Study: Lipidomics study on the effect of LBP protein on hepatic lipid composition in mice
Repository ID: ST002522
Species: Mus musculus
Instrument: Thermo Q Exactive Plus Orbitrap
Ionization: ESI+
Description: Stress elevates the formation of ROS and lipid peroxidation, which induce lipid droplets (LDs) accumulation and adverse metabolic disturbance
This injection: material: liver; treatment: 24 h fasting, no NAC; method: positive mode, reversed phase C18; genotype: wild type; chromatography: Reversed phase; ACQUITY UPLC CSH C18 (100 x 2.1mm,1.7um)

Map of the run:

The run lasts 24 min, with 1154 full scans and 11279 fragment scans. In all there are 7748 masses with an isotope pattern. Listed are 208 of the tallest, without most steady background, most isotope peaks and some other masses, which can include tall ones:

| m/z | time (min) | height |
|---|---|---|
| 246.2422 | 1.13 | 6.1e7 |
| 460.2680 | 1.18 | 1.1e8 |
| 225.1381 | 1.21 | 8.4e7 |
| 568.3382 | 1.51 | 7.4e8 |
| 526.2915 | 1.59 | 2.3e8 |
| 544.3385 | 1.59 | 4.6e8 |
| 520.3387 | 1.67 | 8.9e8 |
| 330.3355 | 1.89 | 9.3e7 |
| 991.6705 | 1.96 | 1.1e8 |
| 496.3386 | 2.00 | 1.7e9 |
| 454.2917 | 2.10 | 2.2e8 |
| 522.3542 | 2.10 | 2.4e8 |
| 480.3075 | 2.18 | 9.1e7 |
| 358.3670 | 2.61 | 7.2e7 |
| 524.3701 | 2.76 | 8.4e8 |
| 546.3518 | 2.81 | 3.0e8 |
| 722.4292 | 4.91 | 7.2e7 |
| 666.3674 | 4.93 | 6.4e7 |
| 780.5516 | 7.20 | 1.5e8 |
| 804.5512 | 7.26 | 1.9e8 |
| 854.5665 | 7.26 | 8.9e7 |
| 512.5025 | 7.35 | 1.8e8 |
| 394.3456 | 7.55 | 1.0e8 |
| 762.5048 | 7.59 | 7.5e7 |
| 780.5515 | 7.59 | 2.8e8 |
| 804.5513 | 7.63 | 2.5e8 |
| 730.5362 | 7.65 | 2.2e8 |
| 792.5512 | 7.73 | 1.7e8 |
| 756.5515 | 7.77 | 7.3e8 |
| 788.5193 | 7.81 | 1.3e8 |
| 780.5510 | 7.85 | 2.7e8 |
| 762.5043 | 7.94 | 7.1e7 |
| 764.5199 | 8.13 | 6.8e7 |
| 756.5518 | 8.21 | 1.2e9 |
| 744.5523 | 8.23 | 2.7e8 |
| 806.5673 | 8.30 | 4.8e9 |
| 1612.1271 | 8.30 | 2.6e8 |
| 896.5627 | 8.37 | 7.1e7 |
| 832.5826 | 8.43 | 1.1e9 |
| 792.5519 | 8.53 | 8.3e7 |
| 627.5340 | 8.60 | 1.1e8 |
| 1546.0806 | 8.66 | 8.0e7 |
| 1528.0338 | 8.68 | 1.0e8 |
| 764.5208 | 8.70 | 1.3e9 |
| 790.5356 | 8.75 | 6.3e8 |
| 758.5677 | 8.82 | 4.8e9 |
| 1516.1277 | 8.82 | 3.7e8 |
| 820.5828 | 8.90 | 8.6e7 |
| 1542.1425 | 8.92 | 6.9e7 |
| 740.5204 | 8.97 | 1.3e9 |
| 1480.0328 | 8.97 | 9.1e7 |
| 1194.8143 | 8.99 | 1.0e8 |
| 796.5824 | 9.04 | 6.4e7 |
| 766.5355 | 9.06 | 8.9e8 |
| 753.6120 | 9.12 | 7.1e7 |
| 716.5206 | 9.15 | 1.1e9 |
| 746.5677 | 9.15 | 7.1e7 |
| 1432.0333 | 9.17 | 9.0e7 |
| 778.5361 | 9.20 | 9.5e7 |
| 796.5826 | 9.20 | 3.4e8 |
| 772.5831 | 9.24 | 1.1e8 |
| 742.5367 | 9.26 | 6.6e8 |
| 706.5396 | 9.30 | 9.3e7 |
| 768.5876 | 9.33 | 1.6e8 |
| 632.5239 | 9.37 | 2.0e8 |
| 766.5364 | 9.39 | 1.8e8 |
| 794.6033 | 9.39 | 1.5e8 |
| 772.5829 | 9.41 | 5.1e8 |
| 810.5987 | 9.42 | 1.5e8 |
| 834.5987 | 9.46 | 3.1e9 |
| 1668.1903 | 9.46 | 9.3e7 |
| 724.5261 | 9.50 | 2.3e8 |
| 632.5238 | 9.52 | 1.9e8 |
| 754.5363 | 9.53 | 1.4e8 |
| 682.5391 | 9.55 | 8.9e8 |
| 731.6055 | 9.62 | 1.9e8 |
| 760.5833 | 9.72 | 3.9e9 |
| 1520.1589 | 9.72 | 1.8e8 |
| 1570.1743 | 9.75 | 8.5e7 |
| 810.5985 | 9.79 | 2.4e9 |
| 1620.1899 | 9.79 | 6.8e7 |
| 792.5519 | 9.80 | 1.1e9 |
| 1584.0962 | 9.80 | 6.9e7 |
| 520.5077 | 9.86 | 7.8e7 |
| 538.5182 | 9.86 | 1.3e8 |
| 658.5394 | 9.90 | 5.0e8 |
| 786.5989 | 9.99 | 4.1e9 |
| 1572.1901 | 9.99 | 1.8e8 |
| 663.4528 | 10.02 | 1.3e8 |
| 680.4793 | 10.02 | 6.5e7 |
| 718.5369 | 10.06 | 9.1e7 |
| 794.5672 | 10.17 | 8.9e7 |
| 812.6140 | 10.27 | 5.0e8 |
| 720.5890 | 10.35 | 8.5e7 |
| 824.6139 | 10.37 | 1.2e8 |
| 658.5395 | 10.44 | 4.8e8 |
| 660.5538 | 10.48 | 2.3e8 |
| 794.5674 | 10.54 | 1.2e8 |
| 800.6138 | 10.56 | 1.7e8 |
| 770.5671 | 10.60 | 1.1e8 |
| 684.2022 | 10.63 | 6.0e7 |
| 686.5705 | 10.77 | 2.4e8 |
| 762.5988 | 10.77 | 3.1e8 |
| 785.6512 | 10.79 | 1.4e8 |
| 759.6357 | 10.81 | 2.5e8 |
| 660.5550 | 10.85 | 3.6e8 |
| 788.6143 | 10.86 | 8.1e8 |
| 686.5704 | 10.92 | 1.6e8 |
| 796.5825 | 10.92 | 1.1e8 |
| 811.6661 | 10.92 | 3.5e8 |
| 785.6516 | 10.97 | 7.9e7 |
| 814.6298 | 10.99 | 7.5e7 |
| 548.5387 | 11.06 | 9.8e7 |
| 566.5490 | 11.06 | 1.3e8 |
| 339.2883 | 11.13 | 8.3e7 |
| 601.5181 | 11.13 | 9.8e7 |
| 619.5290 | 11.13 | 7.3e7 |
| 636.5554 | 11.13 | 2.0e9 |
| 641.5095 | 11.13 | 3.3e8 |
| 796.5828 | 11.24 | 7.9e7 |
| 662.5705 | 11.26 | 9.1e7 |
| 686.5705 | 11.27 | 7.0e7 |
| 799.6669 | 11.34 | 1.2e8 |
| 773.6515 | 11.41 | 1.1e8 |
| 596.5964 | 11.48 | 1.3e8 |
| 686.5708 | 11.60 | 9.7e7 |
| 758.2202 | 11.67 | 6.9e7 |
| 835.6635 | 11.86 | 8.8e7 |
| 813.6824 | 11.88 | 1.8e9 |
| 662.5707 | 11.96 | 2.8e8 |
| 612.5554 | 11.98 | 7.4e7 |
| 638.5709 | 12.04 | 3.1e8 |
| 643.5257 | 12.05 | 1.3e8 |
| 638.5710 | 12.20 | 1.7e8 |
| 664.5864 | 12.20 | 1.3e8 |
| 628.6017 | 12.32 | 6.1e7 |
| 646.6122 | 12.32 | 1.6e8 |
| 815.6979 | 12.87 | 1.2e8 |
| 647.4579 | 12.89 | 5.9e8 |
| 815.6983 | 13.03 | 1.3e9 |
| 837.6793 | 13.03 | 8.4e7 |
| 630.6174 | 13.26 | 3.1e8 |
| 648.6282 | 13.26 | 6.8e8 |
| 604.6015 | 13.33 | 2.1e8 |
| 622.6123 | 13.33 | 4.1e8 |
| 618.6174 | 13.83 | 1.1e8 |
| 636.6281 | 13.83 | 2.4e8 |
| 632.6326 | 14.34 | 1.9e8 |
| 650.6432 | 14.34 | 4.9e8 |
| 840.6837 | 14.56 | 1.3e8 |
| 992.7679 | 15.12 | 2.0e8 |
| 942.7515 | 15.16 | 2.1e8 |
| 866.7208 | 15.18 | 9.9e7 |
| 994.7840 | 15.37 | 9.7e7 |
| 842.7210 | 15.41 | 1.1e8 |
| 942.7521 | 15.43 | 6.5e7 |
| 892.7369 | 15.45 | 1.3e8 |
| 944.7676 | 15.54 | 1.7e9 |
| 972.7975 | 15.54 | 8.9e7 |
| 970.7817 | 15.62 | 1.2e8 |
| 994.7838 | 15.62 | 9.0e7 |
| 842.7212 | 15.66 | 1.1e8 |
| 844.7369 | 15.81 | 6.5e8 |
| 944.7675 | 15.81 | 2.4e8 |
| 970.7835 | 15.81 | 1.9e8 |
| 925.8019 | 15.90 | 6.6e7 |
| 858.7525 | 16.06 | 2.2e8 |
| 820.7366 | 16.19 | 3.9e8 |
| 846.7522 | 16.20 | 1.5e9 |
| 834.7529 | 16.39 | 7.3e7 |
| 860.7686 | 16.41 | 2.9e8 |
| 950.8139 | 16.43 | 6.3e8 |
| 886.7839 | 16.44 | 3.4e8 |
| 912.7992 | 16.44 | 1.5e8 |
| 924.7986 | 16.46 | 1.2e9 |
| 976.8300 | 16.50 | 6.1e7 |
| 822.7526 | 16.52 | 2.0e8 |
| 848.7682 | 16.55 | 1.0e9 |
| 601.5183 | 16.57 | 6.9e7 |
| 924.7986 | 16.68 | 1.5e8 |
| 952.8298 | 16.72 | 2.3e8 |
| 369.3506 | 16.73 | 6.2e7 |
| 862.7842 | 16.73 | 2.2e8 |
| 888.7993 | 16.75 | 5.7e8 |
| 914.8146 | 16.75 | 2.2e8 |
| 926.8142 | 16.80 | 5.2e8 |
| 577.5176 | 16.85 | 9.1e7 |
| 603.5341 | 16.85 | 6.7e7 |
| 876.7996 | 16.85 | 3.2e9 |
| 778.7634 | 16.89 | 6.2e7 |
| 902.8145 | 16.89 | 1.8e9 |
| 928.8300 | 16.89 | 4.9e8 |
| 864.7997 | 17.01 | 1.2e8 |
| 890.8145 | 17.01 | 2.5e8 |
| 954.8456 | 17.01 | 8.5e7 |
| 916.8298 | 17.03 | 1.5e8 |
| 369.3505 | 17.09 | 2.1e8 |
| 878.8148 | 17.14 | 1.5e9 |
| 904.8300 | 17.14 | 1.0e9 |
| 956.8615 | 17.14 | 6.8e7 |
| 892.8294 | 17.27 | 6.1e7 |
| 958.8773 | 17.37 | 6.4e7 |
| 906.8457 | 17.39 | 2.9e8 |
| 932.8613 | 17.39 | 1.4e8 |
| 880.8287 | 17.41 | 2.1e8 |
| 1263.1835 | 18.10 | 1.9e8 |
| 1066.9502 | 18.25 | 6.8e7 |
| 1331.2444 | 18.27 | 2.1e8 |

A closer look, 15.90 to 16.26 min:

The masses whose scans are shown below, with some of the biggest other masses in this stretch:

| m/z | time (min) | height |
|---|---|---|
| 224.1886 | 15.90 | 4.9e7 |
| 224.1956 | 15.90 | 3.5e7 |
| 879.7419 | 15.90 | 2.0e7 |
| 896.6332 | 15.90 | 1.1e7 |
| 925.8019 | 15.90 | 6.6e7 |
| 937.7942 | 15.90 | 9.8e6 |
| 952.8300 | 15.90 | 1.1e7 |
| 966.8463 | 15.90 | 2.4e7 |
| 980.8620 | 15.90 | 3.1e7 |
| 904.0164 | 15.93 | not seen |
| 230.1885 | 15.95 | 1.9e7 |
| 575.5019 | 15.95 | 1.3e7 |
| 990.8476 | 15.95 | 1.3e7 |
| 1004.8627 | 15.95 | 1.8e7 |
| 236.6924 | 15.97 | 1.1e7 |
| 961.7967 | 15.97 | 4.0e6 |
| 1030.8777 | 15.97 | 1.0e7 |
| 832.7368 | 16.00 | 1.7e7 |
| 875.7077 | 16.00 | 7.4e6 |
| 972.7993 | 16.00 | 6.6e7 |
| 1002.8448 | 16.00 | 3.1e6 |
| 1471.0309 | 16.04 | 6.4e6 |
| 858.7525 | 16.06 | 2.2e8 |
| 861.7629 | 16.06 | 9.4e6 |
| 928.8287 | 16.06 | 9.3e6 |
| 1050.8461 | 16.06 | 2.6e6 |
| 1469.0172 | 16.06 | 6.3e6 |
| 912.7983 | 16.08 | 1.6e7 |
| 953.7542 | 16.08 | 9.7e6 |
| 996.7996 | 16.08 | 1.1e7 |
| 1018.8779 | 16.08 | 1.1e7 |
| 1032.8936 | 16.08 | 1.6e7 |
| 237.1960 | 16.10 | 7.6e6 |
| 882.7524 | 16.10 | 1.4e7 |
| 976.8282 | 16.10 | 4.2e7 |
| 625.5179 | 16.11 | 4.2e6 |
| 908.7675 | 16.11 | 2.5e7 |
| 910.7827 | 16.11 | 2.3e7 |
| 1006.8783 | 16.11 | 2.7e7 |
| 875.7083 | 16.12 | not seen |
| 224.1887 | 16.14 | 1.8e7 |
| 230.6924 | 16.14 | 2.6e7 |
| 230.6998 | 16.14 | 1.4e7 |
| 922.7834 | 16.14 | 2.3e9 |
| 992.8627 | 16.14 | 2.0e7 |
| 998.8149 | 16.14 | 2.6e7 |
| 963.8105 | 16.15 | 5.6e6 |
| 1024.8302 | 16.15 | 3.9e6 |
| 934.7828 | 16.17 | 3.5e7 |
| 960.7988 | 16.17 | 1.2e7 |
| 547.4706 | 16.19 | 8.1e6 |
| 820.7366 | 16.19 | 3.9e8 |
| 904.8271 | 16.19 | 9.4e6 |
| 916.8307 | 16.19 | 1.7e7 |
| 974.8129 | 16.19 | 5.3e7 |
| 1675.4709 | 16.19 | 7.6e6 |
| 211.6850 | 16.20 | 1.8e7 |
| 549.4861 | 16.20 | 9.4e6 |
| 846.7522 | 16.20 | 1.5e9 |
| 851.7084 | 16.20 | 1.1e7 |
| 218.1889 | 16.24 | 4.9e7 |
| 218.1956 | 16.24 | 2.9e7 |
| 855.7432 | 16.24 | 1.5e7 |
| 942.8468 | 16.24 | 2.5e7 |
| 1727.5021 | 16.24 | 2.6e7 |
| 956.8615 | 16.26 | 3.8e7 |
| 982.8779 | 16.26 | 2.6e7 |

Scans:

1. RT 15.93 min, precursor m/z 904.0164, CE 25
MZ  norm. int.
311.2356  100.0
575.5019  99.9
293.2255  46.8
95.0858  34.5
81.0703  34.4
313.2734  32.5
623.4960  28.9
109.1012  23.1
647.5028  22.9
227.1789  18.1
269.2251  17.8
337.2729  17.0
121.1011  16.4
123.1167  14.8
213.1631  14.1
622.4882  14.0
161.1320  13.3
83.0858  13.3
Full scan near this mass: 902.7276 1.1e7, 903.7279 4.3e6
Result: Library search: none. No formula scored well. Fragments with one fitting formula: 161.1320 C12H17+, 123.1167 C9H15+, 121.1011 C9H13+, 109.1012 C8H13+, 95.0858 C7H11+, 83.0858 C6H11+, 81.0703 C6H9+.

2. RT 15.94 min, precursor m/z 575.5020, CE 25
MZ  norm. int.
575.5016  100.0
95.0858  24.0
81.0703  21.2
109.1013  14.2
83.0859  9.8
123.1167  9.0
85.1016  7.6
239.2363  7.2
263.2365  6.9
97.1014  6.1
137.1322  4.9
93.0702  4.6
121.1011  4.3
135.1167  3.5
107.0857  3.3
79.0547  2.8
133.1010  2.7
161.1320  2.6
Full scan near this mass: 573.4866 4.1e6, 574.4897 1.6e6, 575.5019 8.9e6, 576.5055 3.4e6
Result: Composition C37H67O4+; not identified further. Class: Glycerolipids.
Peaks: 575.5016 C37H67O4+ (precursor); 263.2365 C18H31O+; 239.2363 C16H31O+; 161.1320 C12H17+; 137.1322 C10H17+; 135.1167 C10H15+; 133.1010 C10H13+; 123.1167 C9H15+; 121.1011 C9H13+; 109.1013 C8H13+; 107.0857 C8H11+; 97.1014 C7H13+; 95.0858 C7H11+; 93.0702 C7H9+; 85.1016 C6H13+; 83.0859 C6H11+; 81.0703 C6H9+; 79.0547 C6H7+

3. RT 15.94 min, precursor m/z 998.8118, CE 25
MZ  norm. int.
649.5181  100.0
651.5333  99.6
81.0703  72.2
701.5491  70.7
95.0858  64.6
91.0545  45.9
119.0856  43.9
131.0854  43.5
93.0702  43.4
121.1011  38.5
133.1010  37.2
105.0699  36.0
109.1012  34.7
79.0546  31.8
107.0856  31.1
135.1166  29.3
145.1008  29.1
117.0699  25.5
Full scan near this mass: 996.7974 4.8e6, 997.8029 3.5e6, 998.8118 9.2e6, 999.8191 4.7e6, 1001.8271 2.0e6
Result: Level 3: TG 62:11 | C65H104O6 | [M+NH4]+.
Peaks: 701.5491 C47H73O4+; 651.5333 C43H71O4+; 649.5181 C43H69O4+; 145.1008 C11H13+; 135.1166 C10H15+; 133.1010 C10H13+; 131.0854 C10H11+; 121.1011 C9H13+; 119.0856 C9H11+; 117.0699 C9H9+; 109.1012 C8H13+; 107.0856 C8H11+; 105.0699 C8H9+; 95.0858 C7H11+; 93.0702 C7H9+; 91.0545 C7H7+; 81.0703 C6H9+; 79.0546 C6H7+

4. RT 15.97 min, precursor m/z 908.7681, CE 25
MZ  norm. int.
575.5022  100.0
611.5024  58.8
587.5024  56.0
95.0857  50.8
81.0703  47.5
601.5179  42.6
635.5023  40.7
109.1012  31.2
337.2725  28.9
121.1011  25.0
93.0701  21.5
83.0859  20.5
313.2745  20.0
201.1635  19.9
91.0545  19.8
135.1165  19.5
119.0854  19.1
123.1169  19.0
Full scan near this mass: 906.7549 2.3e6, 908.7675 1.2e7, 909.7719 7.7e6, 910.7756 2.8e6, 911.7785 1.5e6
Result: triacylglycerol; TG 55:7; C58H98O6; [M+NH4]+.
Peaks: 635.5023 C42H67O4+; 611.5024 C40H67O4+; 601.5179 C39H69O4+; 587.5024 C38H67O4+; 575.5022 C37H67O4+; 313.2745 C19H37O3+; 201.1635 C15H21+; 135.1165 C10H15+; 123.1169 C9H15+; 121.1011 C9H13+; 119.0854 C9H11+; 109.1012 C8H13+; 95.0857 C7H11+; 93.0701 C7H9+; 91.0545 C7H7+; 83.0859 C6H11+; 81.0703 C6H9+

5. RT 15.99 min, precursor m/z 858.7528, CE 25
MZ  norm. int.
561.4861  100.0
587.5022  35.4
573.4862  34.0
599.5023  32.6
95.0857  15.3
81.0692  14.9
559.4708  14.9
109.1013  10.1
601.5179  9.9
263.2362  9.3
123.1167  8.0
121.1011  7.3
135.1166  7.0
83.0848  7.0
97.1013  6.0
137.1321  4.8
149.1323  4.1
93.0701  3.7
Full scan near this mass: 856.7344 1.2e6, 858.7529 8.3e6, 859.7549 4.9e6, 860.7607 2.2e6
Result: [M+NH4]+ of TG 51:4, C54H96O6 (rule-based lipid annotation). Sum composition; the individual chains are not resolved.
Peaks: 601.5179 C39H69O4+; 599.5023 C39H67O4+; 587.5022 C38H67O4+; 573.4862 C37H65O4+; 561.4861 C36H65O4+; 559.4708 C36H63O4+; 263.2362 C18H31O+; 149.1323 C11H17+; 137.1321 C10H17+; 135.1166 C10H15+; 123.1167 C9H15+; 121.1011 C9H13+; 109.1013 C8H13+; 97.1013 C7H13+; 95.0857 C7H11+; 83.0848 C6H11+; 81.0692 C6H9+

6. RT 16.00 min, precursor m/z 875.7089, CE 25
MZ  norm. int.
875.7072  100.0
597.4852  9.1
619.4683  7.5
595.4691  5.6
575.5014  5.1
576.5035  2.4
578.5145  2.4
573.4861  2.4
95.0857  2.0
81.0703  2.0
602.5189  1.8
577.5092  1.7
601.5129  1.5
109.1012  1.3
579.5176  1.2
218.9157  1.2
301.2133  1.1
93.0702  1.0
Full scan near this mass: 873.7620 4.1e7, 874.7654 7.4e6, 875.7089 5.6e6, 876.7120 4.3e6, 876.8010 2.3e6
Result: Likely formula C55H96O6 ([M+Na]+, ion C55H96NaO6+). Class: Glycerolipids.
Peaks: 875.7072 C55H96NaO6+ (precursor); 619.4683 C39H64NaO4+; 597.4852 C37H66NaO4+; 595.4691 C37H64NaO4+; 575.5014 C35H68NaO4+; 301.2133 C18H30NaO2+; 109.1012 C8H13+; 95.0857 C7H11+; 93.0702 C7H9+; 81.0703 C6H9+

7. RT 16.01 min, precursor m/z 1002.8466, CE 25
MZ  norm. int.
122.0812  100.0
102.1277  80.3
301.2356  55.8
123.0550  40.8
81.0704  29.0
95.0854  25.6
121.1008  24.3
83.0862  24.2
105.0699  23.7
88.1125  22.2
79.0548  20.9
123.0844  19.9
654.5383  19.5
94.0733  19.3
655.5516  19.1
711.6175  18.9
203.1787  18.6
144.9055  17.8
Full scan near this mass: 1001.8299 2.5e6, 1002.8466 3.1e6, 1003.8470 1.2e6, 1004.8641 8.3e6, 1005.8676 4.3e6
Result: Composition C65H112NO6+; not identified further. Class: Glycerolipids.
Peaks: 711.6175 C46H81NO4+•; 655.5516 C42H73NO4+•; 654.5383 C46H70O2+•; 121.1008 C9H13+; 105.0699 C8H9+; 95.0854 C7H11+; 83.0862 C6H11+; 81.0704 C6H9+; 79.0548 C6H7+

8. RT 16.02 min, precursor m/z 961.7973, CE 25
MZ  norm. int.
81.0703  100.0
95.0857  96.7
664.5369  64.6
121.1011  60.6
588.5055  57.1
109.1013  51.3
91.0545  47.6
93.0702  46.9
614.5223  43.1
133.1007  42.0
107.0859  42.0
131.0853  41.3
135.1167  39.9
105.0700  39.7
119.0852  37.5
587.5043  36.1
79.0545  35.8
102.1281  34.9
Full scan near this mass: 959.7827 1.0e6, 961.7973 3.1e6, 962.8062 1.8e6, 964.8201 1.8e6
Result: Composition C61H105N2O6+; not identified further. This ion alone may not settle the call.
Peaks: 664.5369 C39H72N2O6+•; 587.5043 C38H67O4+; 135.1167 C10H15+; 133.1007 C10H13+; 131.0853 C10H11+; 121.1011 C9H13+; 119.0852 C9H11+; 109.1013 C8H13+; 107.0859 C8H11+; 105.0700 C8H9+; 102.1281 C6H16N+; 95.0857 C7H11+; 93.0702 C7H9+; 91.0545 C7H7+; 81.0703 C6H9+; 79.0545 C6H7+

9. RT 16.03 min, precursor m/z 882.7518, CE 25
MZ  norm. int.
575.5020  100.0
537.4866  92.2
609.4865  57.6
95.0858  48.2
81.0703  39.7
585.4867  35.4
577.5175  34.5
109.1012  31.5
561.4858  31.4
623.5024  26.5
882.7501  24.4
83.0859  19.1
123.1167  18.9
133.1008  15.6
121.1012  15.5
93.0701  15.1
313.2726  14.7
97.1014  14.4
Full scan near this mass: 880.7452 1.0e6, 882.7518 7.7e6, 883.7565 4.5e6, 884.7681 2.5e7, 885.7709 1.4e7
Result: Lipid: TG 53:6 (C56H96O6, [M+NH4]+).
Peaks: 882.7501 C56H100NO6+ (precursor); 623.5024 C41H67O4+; 609.4865 C40H65O4+; 585.4867 C38H65O4+; 577.5175 C37H69O4+; 575.5020 C37H67O4+; 537.4866 C34H65O4+; 133.1008 C10H13+; 123.1167 C9H15+; 121.1012 C9H13+; 109.1012 C8H13+; 97.1014 C7H13+; 95.0858 C7H11+; 93.0701 C7H9+; 83.0859 C6H11+; 81.0703 C6H9+

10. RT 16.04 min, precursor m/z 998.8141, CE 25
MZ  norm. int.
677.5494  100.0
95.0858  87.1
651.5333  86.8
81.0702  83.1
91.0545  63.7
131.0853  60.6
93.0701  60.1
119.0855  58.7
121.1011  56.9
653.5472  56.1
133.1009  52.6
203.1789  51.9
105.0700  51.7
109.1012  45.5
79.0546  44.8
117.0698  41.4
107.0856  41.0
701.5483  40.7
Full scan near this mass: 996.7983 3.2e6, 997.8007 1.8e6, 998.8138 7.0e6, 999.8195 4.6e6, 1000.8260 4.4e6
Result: triacylglycerol; TG 62:11; C65H104O6; [M+NH4]+.
Peaks: 701.5483 C47H73O4+; 677.5494 C45H73O4+; 651.5333 C43H71O4+; 203.1789 C15H23+; 133.1009 C10H13+; 131.0853 C10H11+; 121.1011 C9H13+; 119.0855 C9H11+; 117.0698 C9H9+; 109.1012 C8H13+; 107.0856 C8H11+; 105.0700 C8H9+; 95.0858 C7H11+; 93.0701 C7H9+; 91.0545 C7H7+; 81.0702 C6H9+; 79.0546 C6H7+

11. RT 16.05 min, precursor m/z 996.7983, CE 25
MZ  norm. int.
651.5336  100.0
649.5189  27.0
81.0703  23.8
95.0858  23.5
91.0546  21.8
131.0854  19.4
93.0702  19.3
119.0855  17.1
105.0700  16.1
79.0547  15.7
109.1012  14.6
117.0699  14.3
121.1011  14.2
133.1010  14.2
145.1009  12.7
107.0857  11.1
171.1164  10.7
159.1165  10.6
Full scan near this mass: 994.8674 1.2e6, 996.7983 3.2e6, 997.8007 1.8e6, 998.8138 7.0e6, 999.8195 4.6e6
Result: Likely formula C65H102O6 ([M+NH4]+, ion C65H106NO6+). Class: Glycerolipids.
Peaks: 651.5336 C43H71O4+; 649.5189 C43H69O4+; 171.1164 C13H15+; 159.1165 C12H15+; 145.1009 C11H13+; 133.1010 C10H13+; 131.0854 C10H11+; 121.1011 C9H13+; 119.0855 C9H11+; 117.0699 C9H9+; 109.1012 C8H13+; 107.0857 C8H11+; 105.0700 C8H9+; 95.0858 C7H11+; 93.0702 C7H9+; 91.0546 C7H7+; 81.0703 C6H9+; 79.0547 C6H7+

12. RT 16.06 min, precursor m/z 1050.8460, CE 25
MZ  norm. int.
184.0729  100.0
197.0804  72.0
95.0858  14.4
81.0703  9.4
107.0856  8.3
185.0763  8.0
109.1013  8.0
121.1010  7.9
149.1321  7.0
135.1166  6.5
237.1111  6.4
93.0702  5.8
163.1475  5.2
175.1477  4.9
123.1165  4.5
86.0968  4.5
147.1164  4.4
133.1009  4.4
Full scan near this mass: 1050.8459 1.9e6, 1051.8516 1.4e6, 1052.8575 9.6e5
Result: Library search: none. No formula scored well. Fragments with one fitting formula: 149.1321 C11H17+, 135.1166 C10H15+, 121.1010 C9H13+, 109.1013 C8H13+, 107.0856 C8H11+, 95.0858 C7H11+, 93.0702 C7H9+, 81.0703 C6H9+.

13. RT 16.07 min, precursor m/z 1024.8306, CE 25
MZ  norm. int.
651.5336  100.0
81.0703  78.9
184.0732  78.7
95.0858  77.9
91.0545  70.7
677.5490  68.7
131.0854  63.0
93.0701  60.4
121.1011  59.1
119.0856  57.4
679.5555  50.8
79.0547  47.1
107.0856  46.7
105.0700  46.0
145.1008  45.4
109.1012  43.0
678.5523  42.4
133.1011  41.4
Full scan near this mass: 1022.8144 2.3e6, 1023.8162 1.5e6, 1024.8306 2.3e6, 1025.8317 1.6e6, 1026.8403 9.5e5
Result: Level 4: C67H110NO6+.
Peaks: 679.5555 C44H73NO4+•; 677.5490 C45H73O4+; 651.5336 C43H71O4+; 145.1008 C11H13+; 133.1011 C10H13+; 131.0854 C10H11+; 121.1011 C9H13+; 119.0856 C9H11+; 109.1012 C8H13+; 107.0856 C8H11+; 105.0700 C8H9+; 95.0858 C7H11+; 93.0701 C7H9+; 91.0545 C7H7+; 81.0703 C6H9+; 79.0547 C6H7+

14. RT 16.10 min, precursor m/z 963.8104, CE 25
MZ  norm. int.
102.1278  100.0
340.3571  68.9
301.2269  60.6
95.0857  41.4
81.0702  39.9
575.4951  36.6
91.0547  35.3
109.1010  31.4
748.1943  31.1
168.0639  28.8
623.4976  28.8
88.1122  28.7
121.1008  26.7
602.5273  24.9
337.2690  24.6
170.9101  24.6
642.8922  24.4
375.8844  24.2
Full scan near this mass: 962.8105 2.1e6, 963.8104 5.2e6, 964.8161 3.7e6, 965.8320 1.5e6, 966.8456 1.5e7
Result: Best ion formula, uncertain: C61H107N2O6+. This ion alone may not settle the call.
Peaks: 623.4976 C36H67N2O6+; 602.5273 C39H70O4+•; 575.4951 C39H63N2O+; 340.3571 C22H46NO+; 337.2690 C16H37N2O5+; 301.2269 C19H29N2O+; 121.1008 C9H13+; 109.1010 C8H13+; 102.1278 C6H16N+; 95.0857 C7H11+; 91.0547 C7H7+; 88.1122 C5H14N+; 81.0702 C6H9+

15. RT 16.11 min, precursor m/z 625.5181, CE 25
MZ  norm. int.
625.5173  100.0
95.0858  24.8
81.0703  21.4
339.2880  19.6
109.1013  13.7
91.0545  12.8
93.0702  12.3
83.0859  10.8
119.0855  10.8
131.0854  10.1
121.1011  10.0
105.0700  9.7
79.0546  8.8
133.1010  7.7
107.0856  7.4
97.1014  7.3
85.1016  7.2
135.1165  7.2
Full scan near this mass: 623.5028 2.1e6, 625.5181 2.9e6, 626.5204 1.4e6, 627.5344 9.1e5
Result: Likely formula C41H70O5 ([M+H-H2O]+, ion C41H69O4+). Class: Glycerolipids.
Peaks: 625.5173 C41H69O4+ (precursor); 135.1165 C10H15+; 133.1010 C10H13+; 131.0854 C10H11+; 121.1011 C9H13+; 119.0855 C9H11+; 109.1013 C8H13+; 107.0856 C8H11+; 105.0700 C8H9+; 97.1014 C7H13+; 95.0858 C7H11+; 93.0702 C7H9+; 91.0545 C7H7+; 85.1016 C6H13+; 83.0859 C6H11+; 81.0703 C6H9+; 79.0546 C6H7+

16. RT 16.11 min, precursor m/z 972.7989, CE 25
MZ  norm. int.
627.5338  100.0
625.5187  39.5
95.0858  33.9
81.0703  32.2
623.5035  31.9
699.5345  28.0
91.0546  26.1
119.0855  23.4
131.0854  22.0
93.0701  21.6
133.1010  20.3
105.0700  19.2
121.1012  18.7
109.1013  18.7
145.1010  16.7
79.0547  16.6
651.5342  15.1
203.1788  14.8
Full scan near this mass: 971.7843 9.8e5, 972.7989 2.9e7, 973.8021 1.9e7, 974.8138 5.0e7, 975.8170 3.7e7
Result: Likely formula C63H102O6 ([M+NH4]+, ion C63H106NO6+). Class: Glycerolipids.
Peaks: 699.5345 C47H71O4+; 651.5342 C43H71O4+; 627.5338 C41H71O4+; 625.5187 C41H69O4+; 623.5035 C41H67O4+; 203.1788 C15H23+; 145.1010 C11H13+; 133.1010 C10H13+; 131.0854 C10H11+; 121.1012 C9H13+; 119.0855 C9H11+; 109.1013 C8H13+; 105.0700 C8H9+; 95.0858 C7H11+; 93.0701 C7H9+; 91.0546 C7H7+; 81.0703 C6H9+; 79.0547 C6H7+

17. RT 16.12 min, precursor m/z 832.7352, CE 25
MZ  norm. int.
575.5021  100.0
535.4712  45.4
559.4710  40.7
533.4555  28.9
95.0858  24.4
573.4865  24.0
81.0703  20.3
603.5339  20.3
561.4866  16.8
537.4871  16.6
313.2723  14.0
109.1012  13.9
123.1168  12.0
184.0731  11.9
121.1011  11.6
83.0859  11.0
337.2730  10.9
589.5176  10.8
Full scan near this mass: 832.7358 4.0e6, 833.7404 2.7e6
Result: triacylglycerol; TG 49:3; C52H94O6; [M+NH4]+.
Peaks: 603.5339 C39H71O4+; 589.5176 C38H69O4+; 575.5021 C37H67O4+; 573.4865 C37H65O4+; 561.4866 C36H65O4+; 559.4710 C36H63O4+; 537.4871 C34H65O4+; 535.4712 C34H63O4+; 533.4555 C34H61O4+; 337.2730 C21H37O3+; 123.1168 C9H15+; 121.1011 C9H13+; 109.1012 C8H13+; 95.0858 C7H11+; 83.0859 C6H11+; 81.0703 C6H9+

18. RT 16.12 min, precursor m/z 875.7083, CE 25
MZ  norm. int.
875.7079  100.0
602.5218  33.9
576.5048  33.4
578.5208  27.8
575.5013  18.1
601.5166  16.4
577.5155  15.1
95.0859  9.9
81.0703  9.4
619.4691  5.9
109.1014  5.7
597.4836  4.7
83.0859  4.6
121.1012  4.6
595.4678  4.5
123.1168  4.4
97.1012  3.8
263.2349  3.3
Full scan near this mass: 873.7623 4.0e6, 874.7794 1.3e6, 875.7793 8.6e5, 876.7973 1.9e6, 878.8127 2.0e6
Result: Composition C55H96NaO6+; not identified further. Class: Glycerolipids. A better scan would help confirm this.
Peaks: 875.7079 C55H96NaO6+ (precursor); 619.4691 C39H64NaO4+; 601.5166 C37H70NaO4+; 597.4836 C37H66NaO4+; 595.4678 C37H64NaO4+; 577.5155 C35H70NaO4+; 575.5013 C35H68NaO4+; 263.2349 C16H32NaO+; 123.1168 C9H15+; 121.1012 C9H13+; 109.1014 C8H13+; 97.1012 C7H13+; 95.0859 C7H11+; 83.0859 C6H11+; 81.0703 C6H9+

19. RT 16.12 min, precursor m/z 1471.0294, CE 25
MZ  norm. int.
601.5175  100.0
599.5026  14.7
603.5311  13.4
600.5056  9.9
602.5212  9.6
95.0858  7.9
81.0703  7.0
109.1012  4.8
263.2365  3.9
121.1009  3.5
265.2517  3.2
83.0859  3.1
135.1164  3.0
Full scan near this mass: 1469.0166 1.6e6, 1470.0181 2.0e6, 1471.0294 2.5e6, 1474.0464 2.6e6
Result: Composition C81H148NO17P2+; not identified further. The selected precursor is its M+2 isotope peak.

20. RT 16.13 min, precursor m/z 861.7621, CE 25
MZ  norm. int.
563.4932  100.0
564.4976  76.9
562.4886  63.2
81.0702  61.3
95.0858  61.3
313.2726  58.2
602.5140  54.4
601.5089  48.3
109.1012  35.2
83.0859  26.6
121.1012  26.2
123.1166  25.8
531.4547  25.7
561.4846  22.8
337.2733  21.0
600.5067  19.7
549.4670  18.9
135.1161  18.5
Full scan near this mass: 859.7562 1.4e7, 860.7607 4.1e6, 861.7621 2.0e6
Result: Composition C53H101N2O6+; not identified further. This ion alone may not settle the call.
Peaks: 602.5140 C38H68NO4+; 601.5089 C38H67NO4+•; 564.4976 C35H66NO4+; 563.4932 C35H65NO4+•; 561.4846 C31H65N2O6+; 531.4547 C33H59N2O3+; 337.2733 C21H37O3+; 135.1161 C10H15+; 123.1166 C9H15+; 121.1012 C9H13+; 109.1012 C8H13+; 95.0858 C7H11+; 83.0859 C6H11+; 81.0702 C6H9+

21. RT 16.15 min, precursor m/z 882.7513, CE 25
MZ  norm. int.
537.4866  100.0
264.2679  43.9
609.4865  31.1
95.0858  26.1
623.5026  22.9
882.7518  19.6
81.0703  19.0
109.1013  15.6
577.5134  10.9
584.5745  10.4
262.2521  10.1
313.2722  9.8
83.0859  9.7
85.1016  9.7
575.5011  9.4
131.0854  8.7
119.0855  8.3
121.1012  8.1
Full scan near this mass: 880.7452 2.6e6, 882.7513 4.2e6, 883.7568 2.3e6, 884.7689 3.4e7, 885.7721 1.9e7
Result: Composition C56H100NO6+; not identified further. Class: Glycerolipids.
Peaks: 882.7518 C56H100NO6+ (precursor); 623.5026 C41H67O4+; 609.4865 C40H65O4+; 537.4866 C34H65O4+; 264.2679 C18H34N+; 262.2521 C18H32N+; 131.0854 C10H11+; 121.1012 C9H13+; 119.0855 C9H11+; 109.1013 C8H13+; 95.0858 C7H11+; 85.1016 C6H13+; 83.0859 C6H11+; 81.0703 C6H9+

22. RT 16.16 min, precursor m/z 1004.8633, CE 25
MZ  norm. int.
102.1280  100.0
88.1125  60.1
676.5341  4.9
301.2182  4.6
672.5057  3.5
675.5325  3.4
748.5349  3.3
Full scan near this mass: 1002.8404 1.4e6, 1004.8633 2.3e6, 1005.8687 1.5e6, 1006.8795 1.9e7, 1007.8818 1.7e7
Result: Best ion formula, uncertain: C65H114NO6+.
Peaks: 676.5341 C44H70NO4+

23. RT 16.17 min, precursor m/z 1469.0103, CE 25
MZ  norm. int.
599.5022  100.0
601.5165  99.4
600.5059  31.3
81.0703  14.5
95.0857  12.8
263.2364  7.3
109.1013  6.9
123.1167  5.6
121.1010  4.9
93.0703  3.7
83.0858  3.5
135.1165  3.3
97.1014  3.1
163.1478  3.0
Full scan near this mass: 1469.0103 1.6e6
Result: Composition C81H148NO17P2+; not identified further. Much of the strong signal is not assigned to this ion.

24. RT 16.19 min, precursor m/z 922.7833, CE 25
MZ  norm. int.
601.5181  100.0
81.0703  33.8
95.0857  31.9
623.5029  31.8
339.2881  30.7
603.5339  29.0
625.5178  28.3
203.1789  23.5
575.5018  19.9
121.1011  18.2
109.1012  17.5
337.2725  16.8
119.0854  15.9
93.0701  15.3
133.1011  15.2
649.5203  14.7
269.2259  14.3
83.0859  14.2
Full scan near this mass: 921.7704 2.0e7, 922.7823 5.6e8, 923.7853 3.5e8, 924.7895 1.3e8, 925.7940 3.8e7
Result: Level 3: TG 56:7 | C59H100O6 | [M+NH4]+.
Peaks: 649.5203 C43H69O4+; 625.5178 C41H69O4+; 623.5029 C41H67O4+; 603.5339 C39H71O4+; 601.5181 C39H69O4+; 575.5018 C37H67O4+; 269.2259 C20H29+; 203.1789 C15H23+; 133.1011 C10H13+; 121.1011 C9H13+; 119.0854 C9H11+; 109.1012 C8H13+; 95.0857 C7H11+; 93.0701 C7H9+; 83.0859 C6H11+; 81.0703 C6H9+

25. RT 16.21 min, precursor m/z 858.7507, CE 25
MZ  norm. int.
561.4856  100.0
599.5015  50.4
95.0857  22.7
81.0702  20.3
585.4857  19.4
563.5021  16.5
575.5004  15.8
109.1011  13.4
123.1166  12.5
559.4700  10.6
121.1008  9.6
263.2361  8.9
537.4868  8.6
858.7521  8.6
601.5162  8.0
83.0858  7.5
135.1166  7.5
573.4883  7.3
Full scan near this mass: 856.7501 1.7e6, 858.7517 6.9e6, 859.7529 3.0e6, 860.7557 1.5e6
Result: Level 3: TG 51:4 | C54H96O6 | [M+NH4]+.
Peaks: 858.7521 C54H100NO6+ (precursor); 599.5015 C39H67O4+; 573.4883 C37H65O4+; 563.5021 C36H67O4+; 537.4868 C34H65O4+; 263.2361 C18H31O+; 135.1166 C10H15+; 123.1166 C9H15+; 121.1008 C9H13+; 109.1011 C8H13+; 95.0857 C7H11+; 83.0858 C6H11+; 81.0702 C6H9+

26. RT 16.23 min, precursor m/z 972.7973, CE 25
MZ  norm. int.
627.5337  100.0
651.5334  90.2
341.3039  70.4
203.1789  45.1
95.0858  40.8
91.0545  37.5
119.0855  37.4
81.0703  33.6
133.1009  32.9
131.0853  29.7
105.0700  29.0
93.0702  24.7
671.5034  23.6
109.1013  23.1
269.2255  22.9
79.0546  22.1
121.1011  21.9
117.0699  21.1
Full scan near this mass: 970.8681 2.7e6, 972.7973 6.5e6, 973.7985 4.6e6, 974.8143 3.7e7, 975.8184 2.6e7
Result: Likely formula C63H102O6 ([M+NH4]+, ion C63H106NO6+). Class: Glycerolipids.
Peaks: 671.5034 C45H67O4+; 651.5334 C43H71O4+; 627.5337 C41H71O4+; 203.1789 C15H23+; 133.1009 C10H13+; 131.0853 C10H11+; 121.1011 C9H13+; 119.0855 C9H11+; 117.0699 C9H9+; 109.1013 C8H13+; 105.0700 C8H9+; 95.0858 C7H11+; 93.0702 C7H9+; 91.0545 C7H7+; 81.0703 C6H9+; 79.0546 C6H7+

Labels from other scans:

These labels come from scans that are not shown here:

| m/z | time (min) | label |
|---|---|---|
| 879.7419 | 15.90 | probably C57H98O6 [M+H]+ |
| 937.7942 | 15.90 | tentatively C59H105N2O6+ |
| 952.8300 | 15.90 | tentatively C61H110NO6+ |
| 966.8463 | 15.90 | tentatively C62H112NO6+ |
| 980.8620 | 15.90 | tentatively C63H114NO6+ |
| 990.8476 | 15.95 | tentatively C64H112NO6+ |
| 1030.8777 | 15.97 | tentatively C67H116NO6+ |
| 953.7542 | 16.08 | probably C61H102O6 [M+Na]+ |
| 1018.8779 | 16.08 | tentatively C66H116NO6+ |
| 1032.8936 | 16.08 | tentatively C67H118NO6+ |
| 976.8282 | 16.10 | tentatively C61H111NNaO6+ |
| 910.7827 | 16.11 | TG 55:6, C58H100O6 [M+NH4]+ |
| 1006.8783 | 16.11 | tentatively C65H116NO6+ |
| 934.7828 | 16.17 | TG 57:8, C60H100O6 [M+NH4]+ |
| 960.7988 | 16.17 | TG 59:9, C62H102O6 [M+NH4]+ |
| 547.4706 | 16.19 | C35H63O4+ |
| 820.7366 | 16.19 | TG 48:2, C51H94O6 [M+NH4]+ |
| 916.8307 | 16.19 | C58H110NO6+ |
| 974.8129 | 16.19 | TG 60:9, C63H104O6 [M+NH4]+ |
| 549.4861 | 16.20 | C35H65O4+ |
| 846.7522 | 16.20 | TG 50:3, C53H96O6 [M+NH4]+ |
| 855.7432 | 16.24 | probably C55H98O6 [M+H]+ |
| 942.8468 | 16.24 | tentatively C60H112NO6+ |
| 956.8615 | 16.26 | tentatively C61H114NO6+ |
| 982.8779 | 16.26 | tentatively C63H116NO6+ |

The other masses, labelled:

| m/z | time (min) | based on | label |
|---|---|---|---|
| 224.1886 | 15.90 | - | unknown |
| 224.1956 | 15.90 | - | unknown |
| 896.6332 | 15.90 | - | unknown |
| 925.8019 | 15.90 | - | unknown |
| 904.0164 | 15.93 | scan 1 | unknown |
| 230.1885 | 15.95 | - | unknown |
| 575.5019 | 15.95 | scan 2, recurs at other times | C37H67O4+ (perhaps background, or a peak's tail) |
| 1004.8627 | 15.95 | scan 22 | tentatively C65H114NO6+ |
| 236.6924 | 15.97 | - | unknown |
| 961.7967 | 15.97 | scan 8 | probably C61H105N2O6+ |
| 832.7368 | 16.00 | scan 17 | TG 49:3, C52H94O6 [M+NH4]+ |
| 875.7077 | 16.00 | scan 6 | probably C55H96O6 [M+Na]+ |
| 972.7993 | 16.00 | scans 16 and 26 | probably C63H102O6 [M+NH4]+ |
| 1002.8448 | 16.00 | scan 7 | C65H112NO6+ |
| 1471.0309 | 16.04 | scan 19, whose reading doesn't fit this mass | unknown |
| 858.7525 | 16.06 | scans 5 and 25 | TG 51:4, C54H96O6 [M+NH4]+ |
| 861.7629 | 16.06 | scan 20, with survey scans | probably an isotope peak of 858.7525, and not the ion that its scan alone suggests |
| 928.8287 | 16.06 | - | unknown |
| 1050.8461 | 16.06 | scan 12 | unknown |
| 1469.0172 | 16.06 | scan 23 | probably C81H148NO17P2+ (the spectrum may be mixed) |
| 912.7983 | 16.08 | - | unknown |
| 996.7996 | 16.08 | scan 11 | probably C65H102O6 [M+NH4]+ |
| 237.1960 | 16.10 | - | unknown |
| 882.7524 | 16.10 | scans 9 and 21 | TG 53:6, C56H96O6 [M+NH4]+ |
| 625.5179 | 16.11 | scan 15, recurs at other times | probably C41H70O5 [M+H-H2O]+ (perhaps background, or a peak's tail) |
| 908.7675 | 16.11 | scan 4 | TG 55:7, C58H98O6 [M+NH4]+ |
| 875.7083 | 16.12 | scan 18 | probably C55H96NaO6+ (not in the survey scan, so doubtful) |
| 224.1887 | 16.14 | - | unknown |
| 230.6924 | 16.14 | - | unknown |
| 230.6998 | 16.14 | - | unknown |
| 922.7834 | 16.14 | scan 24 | TG 56:7, C59H100O6 [M+NH4]+ |
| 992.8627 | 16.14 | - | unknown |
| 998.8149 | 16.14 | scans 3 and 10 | TG 62:11, C65H104O6 [M+NH4]+ |
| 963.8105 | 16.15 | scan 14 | tentatively C61H107N2O6+ |
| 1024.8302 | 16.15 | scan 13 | C67H110NO6+ |
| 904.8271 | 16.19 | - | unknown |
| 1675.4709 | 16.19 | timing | probably [2M+NH4]+ of the molecule that gives 846.7522 (TG 50:3) |
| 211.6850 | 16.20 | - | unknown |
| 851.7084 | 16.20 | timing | probably [M+Na]+ of the molecule that gives 846.7522 (TG 50:3) |
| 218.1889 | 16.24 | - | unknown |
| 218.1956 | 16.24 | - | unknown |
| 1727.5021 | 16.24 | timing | probably [2M+NH4]+ of the molecule that gives 855.7432 (C55H98O6) |

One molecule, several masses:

- At 16.20 min, 3 masses probably come from one molecule, TG 50:3 (C53H96O6): 846.7522 [M+NH4]+, 851.7084 [M+Na]+ and 1675.4709 [2M+NH4]+.
- At 16.24 min, 2 masses probably come from one molecule, C55H98O6: 855.7432 [M+H]+ and 1727.5021 [2M+NH4]+.